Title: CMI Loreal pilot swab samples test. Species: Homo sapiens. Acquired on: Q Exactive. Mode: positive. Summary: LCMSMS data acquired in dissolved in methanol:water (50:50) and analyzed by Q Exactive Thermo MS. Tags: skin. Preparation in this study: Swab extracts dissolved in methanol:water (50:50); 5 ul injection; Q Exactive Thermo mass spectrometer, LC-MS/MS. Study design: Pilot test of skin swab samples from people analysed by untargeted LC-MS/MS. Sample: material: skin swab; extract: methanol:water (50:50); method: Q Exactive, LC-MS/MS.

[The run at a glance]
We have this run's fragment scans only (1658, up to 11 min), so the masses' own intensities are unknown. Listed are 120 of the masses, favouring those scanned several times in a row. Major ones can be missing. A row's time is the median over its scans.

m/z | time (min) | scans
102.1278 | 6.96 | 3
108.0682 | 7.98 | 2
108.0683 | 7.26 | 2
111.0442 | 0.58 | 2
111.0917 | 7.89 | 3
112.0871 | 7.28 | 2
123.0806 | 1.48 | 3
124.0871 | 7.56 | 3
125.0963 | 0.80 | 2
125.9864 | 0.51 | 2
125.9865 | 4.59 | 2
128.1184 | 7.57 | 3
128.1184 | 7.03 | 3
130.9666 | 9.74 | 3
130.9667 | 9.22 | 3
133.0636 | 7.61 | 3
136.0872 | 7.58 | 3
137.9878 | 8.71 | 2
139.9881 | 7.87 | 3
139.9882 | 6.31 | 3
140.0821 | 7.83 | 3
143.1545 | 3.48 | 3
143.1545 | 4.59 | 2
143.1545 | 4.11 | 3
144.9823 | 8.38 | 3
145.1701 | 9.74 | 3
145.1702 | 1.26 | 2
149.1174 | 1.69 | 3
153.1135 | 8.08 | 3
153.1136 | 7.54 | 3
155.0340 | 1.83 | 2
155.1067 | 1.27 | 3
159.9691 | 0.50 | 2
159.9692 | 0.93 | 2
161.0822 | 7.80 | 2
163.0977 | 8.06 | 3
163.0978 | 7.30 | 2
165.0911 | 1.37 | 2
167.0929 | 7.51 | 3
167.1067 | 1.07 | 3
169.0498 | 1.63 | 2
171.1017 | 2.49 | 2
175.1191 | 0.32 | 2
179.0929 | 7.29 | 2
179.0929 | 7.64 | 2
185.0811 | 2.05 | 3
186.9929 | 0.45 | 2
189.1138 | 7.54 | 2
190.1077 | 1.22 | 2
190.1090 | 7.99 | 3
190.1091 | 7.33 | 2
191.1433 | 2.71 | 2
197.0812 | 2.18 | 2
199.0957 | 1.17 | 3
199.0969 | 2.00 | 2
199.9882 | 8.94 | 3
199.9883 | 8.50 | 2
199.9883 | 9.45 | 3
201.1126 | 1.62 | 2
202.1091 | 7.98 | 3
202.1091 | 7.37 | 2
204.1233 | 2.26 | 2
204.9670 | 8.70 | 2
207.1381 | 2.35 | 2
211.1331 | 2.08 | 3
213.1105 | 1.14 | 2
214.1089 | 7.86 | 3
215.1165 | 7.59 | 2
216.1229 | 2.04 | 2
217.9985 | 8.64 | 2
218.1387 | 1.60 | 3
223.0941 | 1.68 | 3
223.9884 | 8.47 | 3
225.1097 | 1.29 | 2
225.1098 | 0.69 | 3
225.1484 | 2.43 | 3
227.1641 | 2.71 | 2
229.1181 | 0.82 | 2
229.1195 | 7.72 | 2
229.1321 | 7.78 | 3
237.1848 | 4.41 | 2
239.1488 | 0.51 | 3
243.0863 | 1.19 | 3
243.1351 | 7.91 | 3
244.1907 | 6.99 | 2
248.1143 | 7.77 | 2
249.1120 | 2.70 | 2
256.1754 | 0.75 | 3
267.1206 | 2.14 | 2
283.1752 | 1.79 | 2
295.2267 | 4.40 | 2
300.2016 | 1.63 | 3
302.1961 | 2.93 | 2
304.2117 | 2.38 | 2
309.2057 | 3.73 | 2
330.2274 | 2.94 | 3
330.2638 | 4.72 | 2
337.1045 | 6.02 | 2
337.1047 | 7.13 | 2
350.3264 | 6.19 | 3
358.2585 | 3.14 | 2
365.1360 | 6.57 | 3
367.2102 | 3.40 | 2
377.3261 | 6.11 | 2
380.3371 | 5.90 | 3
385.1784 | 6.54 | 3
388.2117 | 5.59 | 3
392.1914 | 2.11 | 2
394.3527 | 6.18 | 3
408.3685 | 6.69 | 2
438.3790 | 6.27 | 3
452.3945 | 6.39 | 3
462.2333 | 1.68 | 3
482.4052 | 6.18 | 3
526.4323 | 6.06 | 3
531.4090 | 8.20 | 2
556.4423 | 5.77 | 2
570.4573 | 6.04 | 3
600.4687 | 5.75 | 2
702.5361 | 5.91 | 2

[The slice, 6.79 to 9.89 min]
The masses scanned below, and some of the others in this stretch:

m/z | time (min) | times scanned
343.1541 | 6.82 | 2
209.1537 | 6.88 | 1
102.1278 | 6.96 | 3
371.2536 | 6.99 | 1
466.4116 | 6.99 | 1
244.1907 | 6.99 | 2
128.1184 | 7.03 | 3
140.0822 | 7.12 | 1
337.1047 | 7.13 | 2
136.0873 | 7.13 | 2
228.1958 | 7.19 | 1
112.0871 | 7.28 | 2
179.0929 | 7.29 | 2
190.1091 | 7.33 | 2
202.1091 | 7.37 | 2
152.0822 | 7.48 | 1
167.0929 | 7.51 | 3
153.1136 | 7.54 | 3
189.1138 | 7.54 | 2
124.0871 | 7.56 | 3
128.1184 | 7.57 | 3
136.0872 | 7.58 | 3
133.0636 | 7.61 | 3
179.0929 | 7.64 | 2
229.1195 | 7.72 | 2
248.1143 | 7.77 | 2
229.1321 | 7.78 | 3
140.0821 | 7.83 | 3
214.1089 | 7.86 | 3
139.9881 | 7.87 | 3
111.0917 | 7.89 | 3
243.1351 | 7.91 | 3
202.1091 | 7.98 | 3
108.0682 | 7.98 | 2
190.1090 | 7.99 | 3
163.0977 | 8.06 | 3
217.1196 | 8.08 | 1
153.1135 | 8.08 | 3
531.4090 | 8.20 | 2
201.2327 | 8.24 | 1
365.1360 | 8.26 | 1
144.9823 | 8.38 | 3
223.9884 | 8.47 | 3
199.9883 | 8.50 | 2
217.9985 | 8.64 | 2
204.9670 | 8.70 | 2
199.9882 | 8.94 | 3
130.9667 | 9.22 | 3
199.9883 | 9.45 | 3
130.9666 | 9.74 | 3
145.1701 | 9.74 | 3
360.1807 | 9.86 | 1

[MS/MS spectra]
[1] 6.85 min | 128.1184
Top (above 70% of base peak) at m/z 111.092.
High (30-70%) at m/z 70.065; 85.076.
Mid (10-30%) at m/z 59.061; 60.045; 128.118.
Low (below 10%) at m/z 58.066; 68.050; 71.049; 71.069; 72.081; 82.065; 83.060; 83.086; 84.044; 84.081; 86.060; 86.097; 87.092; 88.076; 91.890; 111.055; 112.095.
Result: Composition C6H14N3+; not identified further. Estimated probability 1.00.
Annotated peaks:
- 58.066 C3H8N+ (loss of C3H6N2)
- 59.061 C2H7N2+ (loss of C4H7N)
- 70.065 C4H8N+ (loss of C2H6N2)
- 72.081 C4H10N+ (loss of C2H4N2)
- 83.060 C4H7N2+ (loss of C2H7N)
- 85.076 C4H9N2+ (loss of C2H5N)
- 86.097 C5H12N+ (loss of CH2N2)
- 87.092 C4H11N2+ (loss of C2H3N)
- 111.092 C6H11N2+ (loss of NH3)
- 128.118 C6H14N3+ precursor
Ranked candidates for C6H13N3 [M+H]+:
- 2-(2-methyl-4,5-dihydroimidazol-1-yl)ethanamine, CC1=NCCN1CCN: 0.10
- not listed: 0.90

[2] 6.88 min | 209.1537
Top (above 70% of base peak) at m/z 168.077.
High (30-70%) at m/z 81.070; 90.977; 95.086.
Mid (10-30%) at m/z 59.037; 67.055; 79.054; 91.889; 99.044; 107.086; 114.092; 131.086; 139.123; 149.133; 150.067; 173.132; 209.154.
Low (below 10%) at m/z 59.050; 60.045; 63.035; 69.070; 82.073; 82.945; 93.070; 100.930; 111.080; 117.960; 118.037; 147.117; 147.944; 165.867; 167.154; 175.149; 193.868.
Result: Ion formula probably C13H21O2+.

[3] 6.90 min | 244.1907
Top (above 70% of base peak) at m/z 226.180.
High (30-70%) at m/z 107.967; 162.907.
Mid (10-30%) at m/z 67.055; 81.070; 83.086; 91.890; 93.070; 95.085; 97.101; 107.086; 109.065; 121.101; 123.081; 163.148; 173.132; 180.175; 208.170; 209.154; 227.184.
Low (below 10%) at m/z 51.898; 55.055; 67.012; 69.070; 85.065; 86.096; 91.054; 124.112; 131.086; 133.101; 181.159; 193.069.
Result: C13H26NO3+; most likely C13H25NO3 as [M+H]+. No structure assigned. Estimated probability 0.91. Class: Fatty Acyls.
Annotated peaks:
- 55.055 C4H7+ (loss of C9H19NO3)
- 67.055 C5H7+ (loss of C8H19NO3)
- 69.070 C5H9+ (loss of C8H17NO3)
- 81.070 C6H9+ (loss of C7H17NO3)
- 83.086 C6H11+ (loss of C7H15NO3)
- 85.065 C5H9O+ (loss of C8H17NO2)
- 86.096 C5H12N+ (loss of C8H14O3)
- 91.054 C7H7+
- 93.070 C7H9+
- 95.085 C7H11+ (loss of C6H15NO3)
- 97.101 C7H13+ (loss of C6H13NO3)
- 107.086 C8H11+
- 109.065 C7H9O+
- 121.101 C9H13+
- 123.081 C8H11O+
- 124.112 C8H14N+ (loss of C5H12O3)
- 131.086 C10H11+
- 133.101 C10H13+
- 163.148 C12H19+
- 173.132 C13H17+
- 180.175 C12H22N+ (loss of CH2O2 + H2O)
- 181.159 C12H21O+ (loss of CH5NO2)
- 208.170 C13H22NO+ (loss of 2 H2O)
- 209.154 C13H21O2+ (loss of H2O + NH3)
- 226.180 C13H24NO2+ (loss of H2O)
Ranked candidates for C13H25NO3 [M+H]+:
- 13-amino-13-oxotridecanoic acid, NC(=O)CCCCCCCCCCCC(=O)O (in silico): 0.13
- N-Undecanoylglycine, CCCCCCCCCCC(=O)NCC(=O)O: 0.05
- not listed: 0.82

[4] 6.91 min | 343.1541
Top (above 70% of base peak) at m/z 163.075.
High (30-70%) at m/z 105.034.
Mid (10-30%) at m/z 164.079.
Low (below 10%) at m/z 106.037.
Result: Composition C20H23O5+; not identified further. Estimated probability 1.00. Class: Benzene and substituted derivatives.
Annotated peaks:
- 105.034 C7H5O+
- 163.075 C10H11O2+ (loss of C10H12O3)

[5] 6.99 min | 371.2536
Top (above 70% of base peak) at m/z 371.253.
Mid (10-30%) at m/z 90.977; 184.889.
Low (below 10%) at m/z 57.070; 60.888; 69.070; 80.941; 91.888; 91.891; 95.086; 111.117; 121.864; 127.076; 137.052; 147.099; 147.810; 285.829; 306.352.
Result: Low-mass fragments fit 127.076 C7H11O2+, 111.117 C8H15+, 95.086 C7H11+, 69.070 C5H9+, 57.070 C4H9+.

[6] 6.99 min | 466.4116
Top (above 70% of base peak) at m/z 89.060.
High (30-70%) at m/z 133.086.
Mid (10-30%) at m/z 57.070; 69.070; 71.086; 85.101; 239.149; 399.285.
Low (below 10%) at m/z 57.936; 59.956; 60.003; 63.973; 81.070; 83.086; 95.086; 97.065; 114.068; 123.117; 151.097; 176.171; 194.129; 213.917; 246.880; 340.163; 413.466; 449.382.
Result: C25H56NO6+; most likely C25H52O6 as [M+NH4]+. No structure assigned. Estimated probability 0.92. Class: Organooxygen compounds.
Annotated peaks:
- 57.070 C4H9+
- 69.070 C5H9+
- 71.086 C5H11+
- 81.070 C6H9+
- 83.086 C6H11+
- 85.101 C6H13+
- 95.086 C7H11+
- 97.065 C6H9O+
- 123.117 C9H15+
- 151.097 C6H15O4+
- 239.149 C10H23O6+

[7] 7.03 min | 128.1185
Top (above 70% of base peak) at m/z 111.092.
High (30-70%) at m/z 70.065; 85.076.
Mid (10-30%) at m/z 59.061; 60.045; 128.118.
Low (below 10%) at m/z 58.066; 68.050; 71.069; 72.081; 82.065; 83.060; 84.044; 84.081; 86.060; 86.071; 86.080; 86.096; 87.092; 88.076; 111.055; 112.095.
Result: Composition C6H14N3+; not identified further. Estimated probability 1.00.
Annotated peaks:
- 59.061 C2H7N2+ (loss of C4H7N)
- 68.050 C4H6N+ (loss of C2H8N2)
- 70.065 C4H8N+ (loss of C2H6N2)
- 83.060 C4H7N2+ (loss of C2H7N)
- 85.076 C4H9N2+ (loss of C2H5N)
- 87.092 C4H11N2+ (loss of C2H3N)
- 111.092 C6H11N2+ (loss of NH3)
- 128.118 C6H14N3+ precursor
Ranked candidates for C6H13N3 [M+H]+:
- 2-(2-methyl-4,5-dihydroimidazol-1-yl)ethanamine, CC1=NCCN1CCN: 0.10
- not listed: 0.90

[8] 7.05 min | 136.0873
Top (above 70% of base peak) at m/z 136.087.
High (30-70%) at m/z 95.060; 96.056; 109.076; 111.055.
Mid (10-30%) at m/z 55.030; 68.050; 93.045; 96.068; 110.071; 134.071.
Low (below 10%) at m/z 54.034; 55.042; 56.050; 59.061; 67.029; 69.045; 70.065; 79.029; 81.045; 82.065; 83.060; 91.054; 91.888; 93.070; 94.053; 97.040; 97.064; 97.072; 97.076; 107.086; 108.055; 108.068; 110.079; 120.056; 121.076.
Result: Composition C7H10N3+; not identified further. Estimated probability 0.94.
Annotated peaks:
- 54.034 C3H4N+ (loss of C4H6N2)
- 55.030 C2H3N2+ (loss of C5H7N)
- 56.050 C3H6N+ (loss of C4H4N2)
- 59.061 C2H7N2+ (loss of C5H3N)
- 67.029 C3H3N2+ (loss of C4H7N)
- 68.050 C4H6N+ (loss of C3H4N2)
- 69.045 C3H5N2+ (loss of C4H5N)
- 70.065 C4H8N+ (loss of C3H2N2)
- 79.029 C4H3N2+ (loss of C3H7N)
- 81.045 C4H5N2+ (loss of C3H5N)
- 82.065 C5H8N+ (loss of C2H2N2)
- 83.060 C4H7N2+ (loss of C3H3N)
- 93.045 C5H5N2+ (loss of C2H5N)
- 94.053 C5H6N2+•
- 95.060 C5H7N2+ (loss of C2H3N)
- 96.056 C4H6N3+ (loss of C3H4)
- 97.076 C5H9N2+ (loss of C2HN)
- 108.055 C5H6N3+ (loss of C2H4)
- 109.076 C6H9N2+ (loss of HCN)
- 110.071 C5H8N3+ (loss of C2H2)
- 120.056 C6H6N3+ (loss of CH4)
- 136.087 C7H10N3+ precursor

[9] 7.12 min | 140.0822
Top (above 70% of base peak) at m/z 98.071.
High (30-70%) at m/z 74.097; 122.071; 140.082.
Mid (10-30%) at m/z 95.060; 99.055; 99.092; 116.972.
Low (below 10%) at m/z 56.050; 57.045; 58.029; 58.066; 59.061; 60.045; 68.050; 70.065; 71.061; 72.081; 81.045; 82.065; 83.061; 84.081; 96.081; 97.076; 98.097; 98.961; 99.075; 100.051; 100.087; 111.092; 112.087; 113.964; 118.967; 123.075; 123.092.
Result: C6H10N3O+; most likely C6H9N3O as [M+H]+. No structure assigned. Estimated probability 0.91.
Annotated peaks:
- 56.050 C3H6N+ (loss of C3H4N2O)
- 57.045 C2H5N2+ (loss of C4H5NO)
- 58.029 C2H4NO+ (loss of C4H6N2)
- 58.066 C3H8N+ (loss of C3H2N2O)
- 59.061 C2H7N2+ (loss of C4H3NO)
- 70.065 C4H8N+ (loss of C2H2N2O)
- 71.061 C3H7N2+ (loss of C3H3NO)
- 81.045 C4H5N2+ (loss of C2H5NO)
- 82.065 C5H8N+ (loss of CH2N2O)
- 95.060 C5H7N2+ (loss of CH3NO)
- 97.076 C5H9N2+ (loss of HNCO)
- 98.071 C4H8N3+ (loss of C2H2O)
- 99.055 C4H7N2O+ (loss of C2H3N)
- 100.051 C3H6N3O+ (loss of C3H4)
- 122.071 C6H8N3+ (loss of H2O)
- 140.082 C6H10N3O+ precursor

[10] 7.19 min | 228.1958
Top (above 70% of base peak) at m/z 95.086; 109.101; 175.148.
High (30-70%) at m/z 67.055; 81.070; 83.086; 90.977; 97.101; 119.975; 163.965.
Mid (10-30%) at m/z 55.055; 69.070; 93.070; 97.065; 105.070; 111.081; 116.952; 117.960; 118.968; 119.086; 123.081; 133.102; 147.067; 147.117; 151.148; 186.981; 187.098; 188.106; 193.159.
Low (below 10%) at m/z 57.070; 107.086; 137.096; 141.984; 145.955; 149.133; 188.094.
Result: Composition C13H26NO2+; not identified further. Estimated probability 1.00.
Annotated peaks:
- 55.055 C4H7+ (loss of C9H19NO2)
- 57.070 C4H9+ (loss of C9H17NO2)
- 67.055 C5H7+ (loss of C8H19NO2)
- 69.070 C5H9+ (loss of C8H17NO2)
- 81.070 C6H9+ (loss of C7H17NO2)
- 83.086 C6H11+ (loss of C7H15NO2)
- 93.070 C7H9+
- 95.086 C7H11+ (loss of C6H15NO2)
- 97.065 C6H9O+ (loss of C7H17NO)
- 97.101 C7H13+ (loss of C6H13NO2)
- 105.070 C8H9+
- 107.086 C8H11+
- 109.101 C8H13+ (loss of C5H13NO2)
- 111.081 C7H11O+ (loss of C6H15NO)
- 119.086 C9H11+
- 123.081 C8H11O+
- 133.102 C10H13+
- 147.117 C11H15+
- 149.133 C11H17+
- 151.148 C11H19+ (loss of C2H7NO2)
- 175.148 C13H19+ (loss of 2 H2O + NH3)
- 193.159 C13H21O+ (loss of H2O + NH3)

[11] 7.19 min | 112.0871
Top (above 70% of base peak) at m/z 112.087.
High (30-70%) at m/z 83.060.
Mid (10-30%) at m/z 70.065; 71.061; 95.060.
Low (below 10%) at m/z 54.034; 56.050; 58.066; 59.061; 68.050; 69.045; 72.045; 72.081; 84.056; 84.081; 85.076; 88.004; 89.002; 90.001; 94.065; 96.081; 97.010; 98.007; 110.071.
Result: Composition C5H10N3+; not identified further. Estimated probability 1.00.
Annotated peaks:
- 54.034 C3H4N+ (loss of C2H6N2)
- 56.050 C3H6N+ (loss of C2H4N2)
- 58.066 C3H8N+ (loss of C2H2N2)
- 68.050 C4H6N+ (loss of CH4N2)
- 69.045 C3H5N2+ (loss of C2H5N)
- 70.065 C4H8N+ (loss of CH2N2)
- 71.061 C3H7N2+ (loss of C2H3N)
- 72.081 C4H10N+ (loss of CN2)
- 83.060 C4H7N2+ (loss of CH3N)
- 85.076 C4H9N2+ (loss of HCN)
- 95.060 C5H7N2+ (loss of NH3)
- 112.087 C5H10N3+ precursor

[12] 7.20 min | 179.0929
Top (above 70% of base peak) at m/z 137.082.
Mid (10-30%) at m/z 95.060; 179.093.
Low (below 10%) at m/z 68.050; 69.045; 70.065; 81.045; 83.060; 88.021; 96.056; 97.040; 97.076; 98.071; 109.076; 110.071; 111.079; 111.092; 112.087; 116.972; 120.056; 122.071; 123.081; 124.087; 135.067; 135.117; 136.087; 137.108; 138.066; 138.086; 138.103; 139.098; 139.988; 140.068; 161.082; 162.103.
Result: Composition C8H11N4O+; not identified further. Estimated probability 0.96.
Annotated peaks:
- 68.050 C4H6N+ (loss of C4H5N3O)
- 95.060 C5H7N2+ (loss of C3H4N2O)
- 96.056 C4H6N3+ (loss of C4H5NO)
- 97.076 C5H9N2+ (loss of C3H2N2O)
- 110.071 C5H8N3+ (loss of C3H3NO)
- 120.056 C6H6N3+ (loss of C2H5NO)
- 122.071 C6H8N3+ (loss of C2H3NO)
- 136.087 C7H10N3+ (loss of HNCO)
- 137.082 C6H9N4+ (loss of C2H2O)
- 161.082 C8H9N4+ (loss of H2O)
- 179.093 C8H11N4O+ precursor

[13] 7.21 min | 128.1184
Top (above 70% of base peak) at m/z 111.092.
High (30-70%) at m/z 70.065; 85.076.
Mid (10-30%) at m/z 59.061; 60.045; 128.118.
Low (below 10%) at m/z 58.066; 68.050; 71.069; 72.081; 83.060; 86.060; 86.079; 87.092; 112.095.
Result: Composition C6H14N3+; not identified further. Estimated probability 1.00.
Annotated peaks:
- 59.061 C2H7N2+ (loss of C4H7N)
- 70.065 C4H8N+ (loss of C2H6N2)
- 83.060 C4H7N2+ (loss of C2H7N)
- 85.076 C4H9N2+ (loss of C2H5N)
- 111.092 C6H11N2+ (loss of NH3)
- 128.118 C6H14N3+ precursor
Ranked candidates for C6H13N3 [M+H]+:
- 2-(2-methyl-4,5-dihydroimidazol-1-yl)ethanamine, CC1=NCCN1CCN: 0.10
- not listed: 0.90

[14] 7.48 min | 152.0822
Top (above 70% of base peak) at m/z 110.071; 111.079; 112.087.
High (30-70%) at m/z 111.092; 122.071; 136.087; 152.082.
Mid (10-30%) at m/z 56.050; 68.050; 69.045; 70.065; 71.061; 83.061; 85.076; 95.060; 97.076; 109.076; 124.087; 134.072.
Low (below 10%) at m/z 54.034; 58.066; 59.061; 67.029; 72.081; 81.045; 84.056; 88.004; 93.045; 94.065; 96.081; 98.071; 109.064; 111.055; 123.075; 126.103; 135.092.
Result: C7H10N3O+; most likely C7H9N3O as [M+H]+. No structure assigned. Estimated probability 0.80.
Annotated peaks:
- 56.050 C3H6N+ (loss of C4H4N2O)
- 59.061 C2H7N2+ (loss of C5H3NO)
- 67.029 C3H3N2+ (loss of C4H7NO)
- 68.050 C4H6N+ (loss of C3H4N2O)
- 69.045 C3H5N2+ (loss of C4H5NO)
- 70.065 C4H8N+ (loss of C3H2N2O)
- 71.061 C3H7N2+ (loss of C4H3NO)
- 81.045 C4H5N2+ (loss of C3H5NO)
- 83.061 C4H7N2+ (loss of C3H3NO)
- 85.076 C4H9N2+ (loss of C3HNO)
- 93.045 C5H5N2+ (loss of C2H5NO)
- 94.065 C6H8N+ (loss of CH2N2O)
- 95.060 C5H7N2+ (loss of C2H3NO)
- 96.081 C6H10N+ (loss of CN2O)
- 97.076 C5H9N2+ (loss of C2HNO)
- 109.076 C6H9N2+ (loss of HNCO)
- 110.071 C5H8N3+ (loss of C2H2O)
- 111.055 C5H7N2O+ (loss of C2H3N)
- 122.071 C6H8N3+ (loss of CH2O)
- 124.087 C6H10N3+ (loss of CO)
- 134.072 C7H8N3+ (loss of H2O)
- 152.082 C7H10N3O+ precursor

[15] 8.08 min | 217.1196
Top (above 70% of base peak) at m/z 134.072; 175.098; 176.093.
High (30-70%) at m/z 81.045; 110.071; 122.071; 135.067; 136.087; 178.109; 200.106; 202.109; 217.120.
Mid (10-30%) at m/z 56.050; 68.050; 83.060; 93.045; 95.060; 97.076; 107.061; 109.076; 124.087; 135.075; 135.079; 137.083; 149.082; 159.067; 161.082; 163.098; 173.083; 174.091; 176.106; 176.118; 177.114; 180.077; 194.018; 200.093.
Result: Ion formula probably C10H13N6+. The call may need more than this one scan. Estimated probability 0.82.
Annotated peaks:
- 56.050 C3H6N+ (loss of C7H7N5)
- 68.050 C4H6N+ (loss of C6H7N5)
- 81.045 C4H5N2+ (loss of C6H8N4)
- 83.060 C4H7N2+ (loss of C6H6N4)
- 93.045 C5H5N2+ (loss of C5H8N4)
- 95.060 C5H7N2+ (loss of C5H6N4)
- 97.076 C5H9N2+ (loss of C5H4N4)
- 107.061 C6H7N2+ (loss of C4H6N4)
- 109.076 C6H9N2+ (loss of C4H4N4)
- 110.071 C5H8N3+ (loss of C5H5N3)
- 122.071 C6H8N3+ (loss of C4H5N3)
- 124.087 C6H10N3+ (loss of C4H3N3)
- 134.072 C7H8N3+ (loss of C3H5N3)
- 135.067 C6H7N4+ (loss of C4H6N2)
- 135.079 C7H9N3+•
- 136.087 C7H10N3+ (loss of C3H3N3)
- 137.083 C6H9N4+ (loss of C4H4N2)
- 149.082 C7H9N4+ (loss of C3H4N2)
- 159.067 C8H7N4+ (loss of C2H6N2)
- 161.082 C8H9N4+ (loss of C2H4N2)
- 163.098 C8H11N4+ (loss of C2H2N2)
- 173.083 C9H9N4+ (loss of CH4N2)
- 174.091 C9H10N4+•
- 175.098 C9H11N4+ (loss of CH2N2)
- 176.093 C8H10N5+ (loss of C2H3N)
- 176.106 C9H12N4+•
- 178.109 C8H12N5+ (loss of C2HN)
- 200.093 C10H10N5+ (loss of NH3)
- 217.120 C10H13N6+ precursor

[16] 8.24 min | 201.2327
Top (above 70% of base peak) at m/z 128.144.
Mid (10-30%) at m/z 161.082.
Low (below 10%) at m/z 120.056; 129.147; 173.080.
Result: C12H29N2+; most likely C12H28N2 as [M+H]+. No structure assigned. Estimated probability 0.80. Class: Organonitrogen compounds.
Annotated peaks:
- 128.144 C8H18N+ (loss of C4H11N)
Ranked candidates for C12H28N2 [M+H]+:
- N,N,N',N'-tetraethylbutane-1,4-diamine, CCN(CC)CCCCN(CC)CC: 0.26
- not listed: 0.74

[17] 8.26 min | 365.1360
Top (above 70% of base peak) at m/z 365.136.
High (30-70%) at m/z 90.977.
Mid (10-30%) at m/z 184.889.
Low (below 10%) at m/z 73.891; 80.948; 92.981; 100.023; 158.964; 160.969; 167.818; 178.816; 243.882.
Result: Composition C20H22NaO5+; not identified further. Another ion of the same compound would help confirm this.

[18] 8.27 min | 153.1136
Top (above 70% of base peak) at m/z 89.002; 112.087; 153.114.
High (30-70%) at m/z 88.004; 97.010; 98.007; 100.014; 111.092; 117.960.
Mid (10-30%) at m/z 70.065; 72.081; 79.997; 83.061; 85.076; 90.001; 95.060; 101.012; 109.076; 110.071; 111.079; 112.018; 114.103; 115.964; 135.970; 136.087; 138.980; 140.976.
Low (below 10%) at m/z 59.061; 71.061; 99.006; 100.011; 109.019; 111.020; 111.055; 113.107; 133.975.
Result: Ion formula probably C7H13N4+.

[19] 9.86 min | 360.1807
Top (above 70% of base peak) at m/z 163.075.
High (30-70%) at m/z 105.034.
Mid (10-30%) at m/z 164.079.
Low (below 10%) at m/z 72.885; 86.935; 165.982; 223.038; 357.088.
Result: Likely Di(propylene glycol) dibenzoate, CC(COCC(C)OC(=O)c1ccccc1)OC(=O)c1ccccc1 or a close isomer (C20H22O5, [M+NH4]+). Estimated probability 0.82. Class: Benzene and substituted derivatives.
Annotated peaks:
- 105.034 C7H5O+
- 163.075 C10H11O2+ (loss of C10H15NO3)
Ranked candidates for C20H22O5 [M+NH4]+:
- Di(propylene glycol) dibenzoate, CC(COCC(C)OC(=O)c1ccccc1)OC(=O)c1ccccc1: 0.31
- 2-(2-benzoyloxypropoxy)propyl benzoate, CC(COC(=O)c1ccccc1)OCC(C)OC(=O)c1ccccc1: 0.14
- 2-(1-benzoyloxypropan-2-yloxy)propyl benzoate, CC(COC(=O)c1ccccc1)OC(C)COC(=O)c1ccccc1: 0.06
- 3-(3-benzoyloxypropoxy)propyl benzoate, O=C(OCCCOCCCOC(=O)c1ccccc1)c1ccccc1: 0.04
- not listed: 0.45

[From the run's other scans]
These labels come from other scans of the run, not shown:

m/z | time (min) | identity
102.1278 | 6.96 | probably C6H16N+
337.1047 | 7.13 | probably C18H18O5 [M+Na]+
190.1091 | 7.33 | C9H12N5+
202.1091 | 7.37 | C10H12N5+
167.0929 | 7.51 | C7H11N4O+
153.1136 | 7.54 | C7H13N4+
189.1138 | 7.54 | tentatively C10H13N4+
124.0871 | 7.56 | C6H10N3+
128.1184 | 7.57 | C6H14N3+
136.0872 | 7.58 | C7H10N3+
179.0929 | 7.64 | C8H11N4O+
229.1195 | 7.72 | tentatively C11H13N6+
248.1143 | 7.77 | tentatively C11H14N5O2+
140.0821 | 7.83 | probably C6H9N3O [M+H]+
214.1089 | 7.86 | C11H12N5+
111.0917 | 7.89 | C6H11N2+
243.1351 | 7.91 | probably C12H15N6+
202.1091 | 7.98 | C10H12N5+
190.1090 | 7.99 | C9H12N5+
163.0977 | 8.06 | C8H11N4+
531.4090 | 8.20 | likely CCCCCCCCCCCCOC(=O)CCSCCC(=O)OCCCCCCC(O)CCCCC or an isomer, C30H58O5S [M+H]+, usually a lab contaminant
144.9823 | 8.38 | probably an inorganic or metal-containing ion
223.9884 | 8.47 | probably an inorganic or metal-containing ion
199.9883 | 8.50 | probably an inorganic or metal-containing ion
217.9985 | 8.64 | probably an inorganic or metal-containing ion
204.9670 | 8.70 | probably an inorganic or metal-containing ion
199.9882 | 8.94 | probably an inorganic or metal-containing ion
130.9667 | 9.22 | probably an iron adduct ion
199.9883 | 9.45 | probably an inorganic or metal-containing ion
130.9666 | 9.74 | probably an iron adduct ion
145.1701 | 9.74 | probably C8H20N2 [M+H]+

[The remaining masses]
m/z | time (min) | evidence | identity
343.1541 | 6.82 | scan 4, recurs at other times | C20H23O5+ (perhaps background, or a peak's tail)
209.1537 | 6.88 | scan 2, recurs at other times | tentatively C13H21O2+ (perhaps background, or a peak's tail)
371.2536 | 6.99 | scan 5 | unassigned
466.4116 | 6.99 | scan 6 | probably C25H52O6 [M+NH4]+
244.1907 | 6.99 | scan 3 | probably C13H25NO3 [M+H]+
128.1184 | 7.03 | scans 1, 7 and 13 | C6H14N3+
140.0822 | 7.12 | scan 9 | probably C6H9N3O [M+H]+
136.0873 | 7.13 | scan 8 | C7H10N3+
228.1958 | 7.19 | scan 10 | C13H26NO2+
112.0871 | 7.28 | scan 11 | C5H10N3+
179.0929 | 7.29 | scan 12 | C8H11N4O+
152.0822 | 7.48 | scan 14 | probably C7H9N3O [M+H]+
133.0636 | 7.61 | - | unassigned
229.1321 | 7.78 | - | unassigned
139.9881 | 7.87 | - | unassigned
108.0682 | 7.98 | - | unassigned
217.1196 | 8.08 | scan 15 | tentatively C10H13N6+
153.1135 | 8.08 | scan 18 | tentatively C7H13N4+
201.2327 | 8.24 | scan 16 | probably C12H28N2 [M+H]+
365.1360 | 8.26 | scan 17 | probably C20H22NaO5+
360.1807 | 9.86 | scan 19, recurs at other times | likely Di(propylene glycol) dibenzoate or an isomer, C20H22O5 [M+NH4]+, usually a lab contaminant (perhaps background, or a peak's tail)